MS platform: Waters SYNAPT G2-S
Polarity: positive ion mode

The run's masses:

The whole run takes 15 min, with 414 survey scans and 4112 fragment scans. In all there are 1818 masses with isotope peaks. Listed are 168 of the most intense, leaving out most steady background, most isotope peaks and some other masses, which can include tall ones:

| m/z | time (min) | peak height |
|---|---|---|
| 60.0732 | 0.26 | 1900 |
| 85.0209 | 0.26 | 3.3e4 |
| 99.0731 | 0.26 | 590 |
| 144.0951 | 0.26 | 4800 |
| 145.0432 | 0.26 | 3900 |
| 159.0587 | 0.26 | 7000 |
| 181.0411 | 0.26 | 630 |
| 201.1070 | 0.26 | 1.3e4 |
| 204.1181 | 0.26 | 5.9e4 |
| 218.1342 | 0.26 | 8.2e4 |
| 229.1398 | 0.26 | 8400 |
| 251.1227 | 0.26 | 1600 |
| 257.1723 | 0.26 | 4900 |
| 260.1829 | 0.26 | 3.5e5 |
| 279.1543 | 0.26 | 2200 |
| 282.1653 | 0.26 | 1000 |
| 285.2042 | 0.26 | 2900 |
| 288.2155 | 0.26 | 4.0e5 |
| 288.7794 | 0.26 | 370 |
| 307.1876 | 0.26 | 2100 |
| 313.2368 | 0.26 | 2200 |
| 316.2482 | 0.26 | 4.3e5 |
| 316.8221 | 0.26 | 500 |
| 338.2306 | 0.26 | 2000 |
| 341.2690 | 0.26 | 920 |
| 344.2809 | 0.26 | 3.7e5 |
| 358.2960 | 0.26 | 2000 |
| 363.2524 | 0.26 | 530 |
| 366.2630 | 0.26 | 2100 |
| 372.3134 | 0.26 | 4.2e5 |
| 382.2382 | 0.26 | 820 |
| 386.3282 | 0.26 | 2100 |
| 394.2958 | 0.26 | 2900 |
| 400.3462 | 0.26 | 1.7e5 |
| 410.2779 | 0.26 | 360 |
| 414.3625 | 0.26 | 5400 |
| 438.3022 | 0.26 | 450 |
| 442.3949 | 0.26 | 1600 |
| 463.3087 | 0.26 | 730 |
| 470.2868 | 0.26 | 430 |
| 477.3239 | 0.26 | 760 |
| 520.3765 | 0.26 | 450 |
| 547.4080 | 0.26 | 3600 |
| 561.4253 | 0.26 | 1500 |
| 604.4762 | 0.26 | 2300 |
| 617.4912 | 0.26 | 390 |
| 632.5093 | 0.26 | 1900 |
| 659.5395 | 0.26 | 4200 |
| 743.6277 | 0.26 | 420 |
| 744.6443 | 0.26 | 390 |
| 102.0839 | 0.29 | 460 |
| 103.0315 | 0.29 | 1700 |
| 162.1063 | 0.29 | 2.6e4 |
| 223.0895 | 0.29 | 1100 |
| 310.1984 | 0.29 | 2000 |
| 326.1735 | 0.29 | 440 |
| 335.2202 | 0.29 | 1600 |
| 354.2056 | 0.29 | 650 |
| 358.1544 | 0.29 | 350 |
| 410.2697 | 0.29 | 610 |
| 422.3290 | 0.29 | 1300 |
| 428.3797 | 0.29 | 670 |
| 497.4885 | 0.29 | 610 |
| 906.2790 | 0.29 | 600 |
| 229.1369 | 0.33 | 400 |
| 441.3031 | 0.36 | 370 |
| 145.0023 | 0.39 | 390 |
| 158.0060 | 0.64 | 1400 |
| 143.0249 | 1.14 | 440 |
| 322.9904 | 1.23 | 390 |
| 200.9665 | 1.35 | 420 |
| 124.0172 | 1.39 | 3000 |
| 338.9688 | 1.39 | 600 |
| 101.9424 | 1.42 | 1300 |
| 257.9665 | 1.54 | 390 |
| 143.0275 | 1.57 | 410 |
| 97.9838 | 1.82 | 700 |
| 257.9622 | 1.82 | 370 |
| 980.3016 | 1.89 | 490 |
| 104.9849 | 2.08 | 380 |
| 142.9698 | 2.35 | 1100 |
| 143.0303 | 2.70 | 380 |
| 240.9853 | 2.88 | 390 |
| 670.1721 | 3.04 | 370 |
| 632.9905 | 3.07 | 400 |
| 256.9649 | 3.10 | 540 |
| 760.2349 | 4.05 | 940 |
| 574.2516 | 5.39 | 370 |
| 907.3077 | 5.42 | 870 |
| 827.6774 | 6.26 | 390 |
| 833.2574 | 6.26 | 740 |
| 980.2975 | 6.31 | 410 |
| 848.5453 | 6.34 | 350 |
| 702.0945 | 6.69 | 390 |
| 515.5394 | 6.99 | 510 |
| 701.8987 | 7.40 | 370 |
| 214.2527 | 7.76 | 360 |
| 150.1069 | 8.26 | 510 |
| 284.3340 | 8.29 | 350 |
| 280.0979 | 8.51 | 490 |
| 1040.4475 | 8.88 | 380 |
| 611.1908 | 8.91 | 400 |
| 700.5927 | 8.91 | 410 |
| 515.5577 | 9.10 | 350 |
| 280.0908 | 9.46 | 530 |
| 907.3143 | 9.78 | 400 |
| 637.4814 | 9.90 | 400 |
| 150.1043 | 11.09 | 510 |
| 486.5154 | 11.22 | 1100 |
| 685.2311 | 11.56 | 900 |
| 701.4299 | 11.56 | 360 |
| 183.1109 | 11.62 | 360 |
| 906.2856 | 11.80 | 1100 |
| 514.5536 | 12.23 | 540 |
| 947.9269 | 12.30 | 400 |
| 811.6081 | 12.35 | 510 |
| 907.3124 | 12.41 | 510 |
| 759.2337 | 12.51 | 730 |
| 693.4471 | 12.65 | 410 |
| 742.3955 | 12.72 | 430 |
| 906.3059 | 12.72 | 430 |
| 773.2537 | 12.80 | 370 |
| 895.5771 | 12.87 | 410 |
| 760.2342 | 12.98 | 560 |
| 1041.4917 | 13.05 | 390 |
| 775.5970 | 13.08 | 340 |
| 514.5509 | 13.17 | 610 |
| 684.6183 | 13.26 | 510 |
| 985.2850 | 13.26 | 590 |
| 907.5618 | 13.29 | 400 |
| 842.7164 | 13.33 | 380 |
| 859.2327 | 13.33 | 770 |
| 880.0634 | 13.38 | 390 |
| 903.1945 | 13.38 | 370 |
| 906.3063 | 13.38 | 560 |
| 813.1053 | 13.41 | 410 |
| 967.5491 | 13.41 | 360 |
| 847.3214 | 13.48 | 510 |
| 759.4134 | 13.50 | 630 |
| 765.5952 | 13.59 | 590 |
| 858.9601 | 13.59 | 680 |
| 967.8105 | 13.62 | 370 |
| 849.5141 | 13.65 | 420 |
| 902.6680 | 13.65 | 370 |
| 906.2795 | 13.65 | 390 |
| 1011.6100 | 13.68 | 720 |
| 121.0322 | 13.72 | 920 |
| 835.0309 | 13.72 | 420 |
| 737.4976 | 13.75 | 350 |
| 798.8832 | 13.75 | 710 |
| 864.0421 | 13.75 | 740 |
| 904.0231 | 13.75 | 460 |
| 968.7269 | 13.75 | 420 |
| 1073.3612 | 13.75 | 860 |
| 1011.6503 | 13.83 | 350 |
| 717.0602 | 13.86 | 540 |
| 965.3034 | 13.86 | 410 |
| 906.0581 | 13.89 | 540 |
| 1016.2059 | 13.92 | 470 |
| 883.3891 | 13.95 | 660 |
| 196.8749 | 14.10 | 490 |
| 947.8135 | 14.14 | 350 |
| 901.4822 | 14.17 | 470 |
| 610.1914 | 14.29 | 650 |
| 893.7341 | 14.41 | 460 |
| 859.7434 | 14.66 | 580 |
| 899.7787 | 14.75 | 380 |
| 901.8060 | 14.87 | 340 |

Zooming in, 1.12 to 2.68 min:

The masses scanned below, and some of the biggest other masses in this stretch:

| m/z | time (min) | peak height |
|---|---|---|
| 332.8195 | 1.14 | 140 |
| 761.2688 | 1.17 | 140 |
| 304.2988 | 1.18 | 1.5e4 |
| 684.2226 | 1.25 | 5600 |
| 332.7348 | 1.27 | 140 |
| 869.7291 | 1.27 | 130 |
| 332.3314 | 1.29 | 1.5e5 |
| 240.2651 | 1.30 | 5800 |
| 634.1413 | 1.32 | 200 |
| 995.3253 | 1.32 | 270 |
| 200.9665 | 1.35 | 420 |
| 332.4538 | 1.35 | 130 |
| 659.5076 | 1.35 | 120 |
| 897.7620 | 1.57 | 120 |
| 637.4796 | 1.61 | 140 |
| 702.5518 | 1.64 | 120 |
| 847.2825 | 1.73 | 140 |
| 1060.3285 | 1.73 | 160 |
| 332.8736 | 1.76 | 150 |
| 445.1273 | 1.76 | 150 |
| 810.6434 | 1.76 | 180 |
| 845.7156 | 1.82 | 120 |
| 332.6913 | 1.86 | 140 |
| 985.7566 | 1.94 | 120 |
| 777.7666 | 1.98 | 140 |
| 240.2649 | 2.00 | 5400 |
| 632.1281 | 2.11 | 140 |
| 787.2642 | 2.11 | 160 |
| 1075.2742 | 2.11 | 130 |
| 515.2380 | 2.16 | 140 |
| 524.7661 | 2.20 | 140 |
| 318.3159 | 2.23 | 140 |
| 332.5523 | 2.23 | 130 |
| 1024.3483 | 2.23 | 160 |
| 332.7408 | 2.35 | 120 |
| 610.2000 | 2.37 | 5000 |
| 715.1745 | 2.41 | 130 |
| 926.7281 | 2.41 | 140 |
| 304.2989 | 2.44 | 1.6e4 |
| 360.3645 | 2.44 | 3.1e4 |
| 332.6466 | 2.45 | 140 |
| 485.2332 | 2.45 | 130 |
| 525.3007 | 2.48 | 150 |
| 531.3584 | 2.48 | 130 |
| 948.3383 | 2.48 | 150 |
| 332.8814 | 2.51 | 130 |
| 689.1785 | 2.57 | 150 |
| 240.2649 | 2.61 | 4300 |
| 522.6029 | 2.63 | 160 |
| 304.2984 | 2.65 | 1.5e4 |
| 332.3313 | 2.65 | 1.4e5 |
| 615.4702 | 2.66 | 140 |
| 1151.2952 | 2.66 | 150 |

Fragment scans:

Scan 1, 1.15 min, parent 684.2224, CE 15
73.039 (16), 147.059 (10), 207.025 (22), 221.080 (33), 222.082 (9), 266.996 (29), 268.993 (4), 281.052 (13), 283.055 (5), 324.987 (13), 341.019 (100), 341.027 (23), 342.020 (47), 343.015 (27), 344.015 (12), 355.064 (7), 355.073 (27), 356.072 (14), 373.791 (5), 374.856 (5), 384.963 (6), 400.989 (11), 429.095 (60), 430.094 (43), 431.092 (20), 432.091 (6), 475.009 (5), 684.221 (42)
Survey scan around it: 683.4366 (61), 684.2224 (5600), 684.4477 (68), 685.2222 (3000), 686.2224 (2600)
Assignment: Formula candidates: C29H38N3O16+ 0.12.

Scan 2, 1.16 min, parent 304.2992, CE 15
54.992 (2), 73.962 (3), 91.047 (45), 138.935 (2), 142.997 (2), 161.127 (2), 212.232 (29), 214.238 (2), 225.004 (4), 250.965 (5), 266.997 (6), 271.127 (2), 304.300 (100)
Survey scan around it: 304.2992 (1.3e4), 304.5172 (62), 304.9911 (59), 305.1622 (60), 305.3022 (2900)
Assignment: The ion is C21H38N+.

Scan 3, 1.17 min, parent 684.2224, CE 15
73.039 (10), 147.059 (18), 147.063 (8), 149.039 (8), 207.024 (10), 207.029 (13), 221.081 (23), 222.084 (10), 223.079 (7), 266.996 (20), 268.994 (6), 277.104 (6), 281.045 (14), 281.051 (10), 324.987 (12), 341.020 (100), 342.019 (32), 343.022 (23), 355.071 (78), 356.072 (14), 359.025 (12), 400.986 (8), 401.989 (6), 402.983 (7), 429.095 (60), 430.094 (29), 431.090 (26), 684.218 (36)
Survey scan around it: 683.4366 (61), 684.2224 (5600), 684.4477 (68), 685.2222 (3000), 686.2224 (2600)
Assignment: Formula candidates: C29H38N3O16+ 0.12.

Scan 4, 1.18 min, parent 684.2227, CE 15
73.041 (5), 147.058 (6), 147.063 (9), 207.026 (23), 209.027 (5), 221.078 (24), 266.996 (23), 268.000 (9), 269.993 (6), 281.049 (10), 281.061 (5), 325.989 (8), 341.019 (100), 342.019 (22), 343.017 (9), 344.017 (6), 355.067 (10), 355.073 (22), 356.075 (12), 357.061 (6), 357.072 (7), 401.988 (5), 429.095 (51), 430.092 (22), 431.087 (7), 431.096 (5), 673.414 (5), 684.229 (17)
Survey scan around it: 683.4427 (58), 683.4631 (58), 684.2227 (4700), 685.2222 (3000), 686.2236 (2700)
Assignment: Formula candidates: C29H38N3O16+ 0.10.

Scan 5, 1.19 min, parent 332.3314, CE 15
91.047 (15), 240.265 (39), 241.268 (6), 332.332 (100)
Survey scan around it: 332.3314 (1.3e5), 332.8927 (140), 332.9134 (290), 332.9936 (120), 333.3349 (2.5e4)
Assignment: Tentative composition C23H42N+. This scan alone may not settle the call.

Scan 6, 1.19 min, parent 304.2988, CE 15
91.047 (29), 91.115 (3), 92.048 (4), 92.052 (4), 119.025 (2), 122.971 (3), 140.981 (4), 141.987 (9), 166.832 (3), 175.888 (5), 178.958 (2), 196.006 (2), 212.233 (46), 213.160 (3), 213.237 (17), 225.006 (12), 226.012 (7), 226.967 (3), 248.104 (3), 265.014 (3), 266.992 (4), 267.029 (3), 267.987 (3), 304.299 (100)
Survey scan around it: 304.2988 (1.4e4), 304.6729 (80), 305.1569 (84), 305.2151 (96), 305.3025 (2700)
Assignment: Tentative composition C21H38N+. Much of the strong signal is not assigned to this ion.

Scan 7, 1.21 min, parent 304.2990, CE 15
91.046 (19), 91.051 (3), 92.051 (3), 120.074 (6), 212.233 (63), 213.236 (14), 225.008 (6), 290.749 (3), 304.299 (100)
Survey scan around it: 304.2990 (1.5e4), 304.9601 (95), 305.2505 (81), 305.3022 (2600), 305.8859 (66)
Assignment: The ion is C21H38N+. This scan alone may not settle the call.

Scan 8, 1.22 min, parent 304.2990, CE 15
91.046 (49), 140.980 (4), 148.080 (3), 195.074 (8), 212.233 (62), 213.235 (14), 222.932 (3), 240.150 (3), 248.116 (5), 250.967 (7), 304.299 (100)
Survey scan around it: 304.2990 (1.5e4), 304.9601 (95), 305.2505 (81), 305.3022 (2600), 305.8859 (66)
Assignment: The ion is C21H38N+. This scan alone may not settle the call. Much of the strong signal is not assigned to this ion.

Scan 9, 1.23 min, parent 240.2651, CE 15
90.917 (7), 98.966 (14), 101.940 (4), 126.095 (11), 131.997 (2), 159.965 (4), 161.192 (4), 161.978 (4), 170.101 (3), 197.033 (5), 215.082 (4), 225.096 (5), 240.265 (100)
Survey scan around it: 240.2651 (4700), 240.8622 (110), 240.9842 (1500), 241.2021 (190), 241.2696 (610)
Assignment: The ion is C16H34N+. May be an in-source fragment.

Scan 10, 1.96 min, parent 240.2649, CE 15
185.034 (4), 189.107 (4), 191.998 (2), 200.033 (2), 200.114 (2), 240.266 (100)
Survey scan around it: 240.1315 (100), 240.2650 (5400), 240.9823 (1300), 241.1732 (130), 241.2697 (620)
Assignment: The ion is C16H34N+. May be an in-source fragment.

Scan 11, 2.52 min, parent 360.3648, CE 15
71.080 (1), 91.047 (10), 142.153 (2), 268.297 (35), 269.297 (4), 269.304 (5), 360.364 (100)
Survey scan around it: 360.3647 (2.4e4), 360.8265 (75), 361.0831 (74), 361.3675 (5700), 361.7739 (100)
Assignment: Likely Cetalkonium, CCCCCCCCCCCCCCCC[N+](C)(C)Cc1ccccc1 or a close isomer (C25H46N, [M]+). This scan alone may not settle the call.
Peaks:
m/z 268.297 C18H38N+
m/z 360.364 precursor

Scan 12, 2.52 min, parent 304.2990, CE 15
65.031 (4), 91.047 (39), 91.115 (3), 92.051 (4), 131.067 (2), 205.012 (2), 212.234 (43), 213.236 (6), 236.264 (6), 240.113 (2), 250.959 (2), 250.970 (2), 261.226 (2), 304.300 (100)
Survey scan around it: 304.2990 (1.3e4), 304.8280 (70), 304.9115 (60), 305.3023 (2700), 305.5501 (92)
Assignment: Benzododecinium, CCCCCCCCCCCC[N+](C)(C)Cc1ccccc1 or a close isomer (C21H38N, [M]+).

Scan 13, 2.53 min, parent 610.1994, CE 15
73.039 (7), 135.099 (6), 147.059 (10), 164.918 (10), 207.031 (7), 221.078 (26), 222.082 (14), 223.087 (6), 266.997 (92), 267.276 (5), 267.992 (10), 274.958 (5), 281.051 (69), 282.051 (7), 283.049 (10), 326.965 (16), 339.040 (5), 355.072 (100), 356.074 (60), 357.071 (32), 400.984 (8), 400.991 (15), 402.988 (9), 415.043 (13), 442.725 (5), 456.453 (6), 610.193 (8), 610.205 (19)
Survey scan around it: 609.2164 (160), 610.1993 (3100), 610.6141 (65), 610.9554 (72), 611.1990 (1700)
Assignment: Not annotated.

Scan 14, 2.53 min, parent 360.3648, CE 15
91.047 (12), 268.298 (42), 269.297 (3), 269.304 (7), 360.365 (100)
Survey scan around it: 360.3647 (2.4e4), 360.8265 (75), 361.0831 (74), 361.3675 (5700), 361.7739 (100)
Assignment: [M]+ of C25H46N; a weak lead is Cetalkonium, CCCCCCCCCCCCCCCC[N+](C)(C)Cc1ccccc1 or something close to it.
Peaks:
m/z 268.298 C18H38N+

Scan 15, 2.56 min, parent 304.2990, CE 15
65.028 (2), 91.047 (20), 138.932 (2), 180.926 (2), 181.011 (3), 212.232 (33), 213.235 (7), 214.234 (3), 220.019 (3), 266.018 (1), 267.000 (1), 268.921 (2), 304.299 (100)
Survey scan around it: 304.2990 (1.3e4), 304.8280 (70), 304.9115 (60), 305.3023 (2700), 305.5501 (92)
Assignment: The ion is C21H38N+. This scan alone may not settle the call.

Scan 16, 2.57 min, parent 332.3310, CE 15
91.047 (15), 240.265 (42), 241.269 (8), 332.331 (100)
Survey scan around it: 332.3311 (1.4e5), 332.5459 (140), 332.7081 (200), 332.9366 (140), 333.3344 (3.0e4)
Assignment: The ion is C23H42N+. This scan alone may not settle the call.

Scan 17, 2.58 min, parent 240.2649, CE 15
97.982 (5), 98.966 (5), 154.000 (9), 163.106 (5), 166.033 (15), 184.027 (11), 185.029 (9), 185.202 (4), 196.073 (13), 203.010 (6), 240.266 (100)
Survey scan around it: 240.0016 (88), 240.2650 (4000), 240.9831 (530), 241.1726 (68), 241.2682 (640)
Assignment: The ion is C16H34N+. May be an in-source fragment.

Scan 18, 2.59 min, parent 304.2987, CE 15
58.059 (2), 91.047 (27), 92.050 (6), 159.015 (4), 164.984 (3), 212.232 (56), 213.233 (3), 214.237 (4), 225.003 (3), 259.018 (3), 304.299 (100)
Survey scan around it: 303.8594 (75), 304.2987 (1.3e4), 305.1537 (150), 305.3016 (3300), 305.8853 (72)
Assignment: The ion is C21H38N+.

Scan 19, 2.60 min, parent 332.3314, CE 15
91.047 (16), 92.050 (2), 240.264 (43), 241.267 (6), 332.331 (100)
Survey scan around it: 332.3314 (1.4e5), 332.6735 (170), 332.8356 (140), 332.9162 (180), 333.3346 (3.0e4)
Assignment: The ion is C23H42N+. This scan alone may not settle the call.

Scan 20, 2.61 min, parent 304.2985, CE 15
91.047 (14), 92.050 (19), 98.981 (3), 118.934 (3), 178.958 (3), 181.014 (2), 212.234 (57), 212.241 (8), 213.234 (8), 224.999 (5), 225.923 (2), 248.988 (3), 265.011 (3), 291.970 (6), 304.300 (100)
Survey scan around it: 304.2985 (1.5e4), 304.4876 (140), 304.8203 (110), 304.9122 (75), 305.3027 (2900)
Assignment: [M]+ of C21H38N; a weak lead is Benzododecinium, CCCCCCCCCCCC[N+](C)(C)Cc1ccccc1 or something close to it.
Peaks:
m/z 92.050 C6H6N+
m/z 212.234 C14H30N+
m/z 304.300 precursor

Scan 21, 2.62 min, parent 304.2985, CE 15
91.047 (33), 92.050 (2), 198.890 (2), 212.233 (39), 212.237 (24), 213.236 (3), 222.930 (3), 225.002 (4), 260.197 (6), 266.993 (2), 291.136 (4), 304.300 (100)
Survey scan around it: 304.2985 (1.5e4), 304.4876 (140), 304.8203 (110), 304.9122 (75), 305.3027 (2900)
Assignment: The ion is C21H38N+.

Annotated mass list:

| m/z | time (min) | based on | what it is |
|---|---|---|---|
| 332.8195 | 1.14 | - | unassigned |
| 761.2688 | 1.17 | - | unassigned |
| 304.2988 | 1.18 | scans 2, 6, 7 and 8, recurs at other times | probably C21H38N+ (perhaps background, or a peak's tail) |
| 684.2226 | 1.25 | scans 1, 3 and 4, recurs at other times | unassigned (perhaps background, or a peak's tail) |
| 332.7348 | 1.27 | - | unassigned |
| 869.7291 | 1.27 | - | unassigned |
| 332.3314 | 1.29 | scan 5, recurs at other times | tentatively C23H42N+ (perhaps background, or a peak's tail) |
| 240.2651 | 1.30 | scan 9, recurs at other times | probably C16H34N+ (perhaps background, or a peak's tail) |
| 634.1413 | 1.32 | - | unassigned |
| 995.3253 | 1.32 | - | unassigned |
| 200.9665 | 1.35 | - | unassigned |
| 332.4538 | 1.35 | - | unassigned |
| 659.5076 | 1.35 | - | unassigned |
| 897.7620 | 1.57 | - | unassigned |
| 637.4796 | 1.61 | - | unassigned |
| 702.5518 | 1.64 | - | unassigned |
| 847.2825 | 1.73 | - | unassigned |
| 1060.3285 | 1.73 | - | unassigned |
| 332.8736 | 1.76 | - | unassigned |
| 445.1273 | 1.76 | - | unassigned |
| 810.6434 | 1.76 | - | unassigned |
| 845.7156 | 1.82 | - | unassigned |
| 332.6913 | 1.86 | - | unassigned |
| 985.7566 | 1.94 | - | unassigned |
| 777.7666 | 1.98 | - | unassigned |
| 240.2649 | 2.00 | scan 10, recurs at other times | probably C16H34N+ (perhaps background, or a peak's tail) |
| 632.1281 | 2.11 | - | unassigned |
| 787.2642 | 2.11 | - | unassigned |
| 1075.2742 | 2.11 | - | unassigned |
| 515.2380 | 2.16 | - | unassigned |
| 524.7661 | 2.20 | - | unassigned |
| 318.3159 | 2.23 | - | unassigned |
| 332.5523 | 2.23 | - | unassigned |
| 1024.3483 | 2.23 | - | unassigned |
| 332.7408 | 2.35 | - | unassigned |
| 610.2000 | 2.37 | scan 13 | unassigned |
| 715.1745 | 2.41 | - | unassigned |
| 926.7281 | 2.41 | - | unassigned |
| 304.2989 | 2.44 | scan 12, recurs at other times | likely Benzododecinium or an isomer, C21H38N [M]+, usually a lab contaminant (perhaps background, or a peak's tail) |
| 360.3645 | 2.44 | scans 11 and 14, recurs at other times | likely Cetalkonium or an isomer, C25H46N [M]+, usually a lab contaminant (perhaps background, or a peak's tail) |
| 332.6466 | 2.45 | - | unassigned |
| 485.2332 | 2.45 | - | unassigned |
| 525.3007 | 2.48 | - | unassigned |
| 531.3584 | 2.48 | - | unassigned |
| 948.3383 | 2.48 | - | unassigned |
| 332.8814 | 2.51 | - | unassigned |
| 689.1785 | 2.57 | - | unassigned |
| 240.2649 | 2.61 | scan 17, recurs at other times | probably C16H34N+ (perhaps background, or a peak's tail) |
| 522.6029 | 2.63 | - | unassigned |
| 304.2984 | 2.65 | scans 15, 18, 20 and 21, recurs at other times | tentatively Benzododecinium or an isomer, C21H38N [M]+, usually a lab contaminant (perhaps background, or a peak's tail) |
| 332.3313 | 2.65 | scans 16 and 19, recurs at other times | probably C23H42N+ (perhaps background, or a peak's tail) |
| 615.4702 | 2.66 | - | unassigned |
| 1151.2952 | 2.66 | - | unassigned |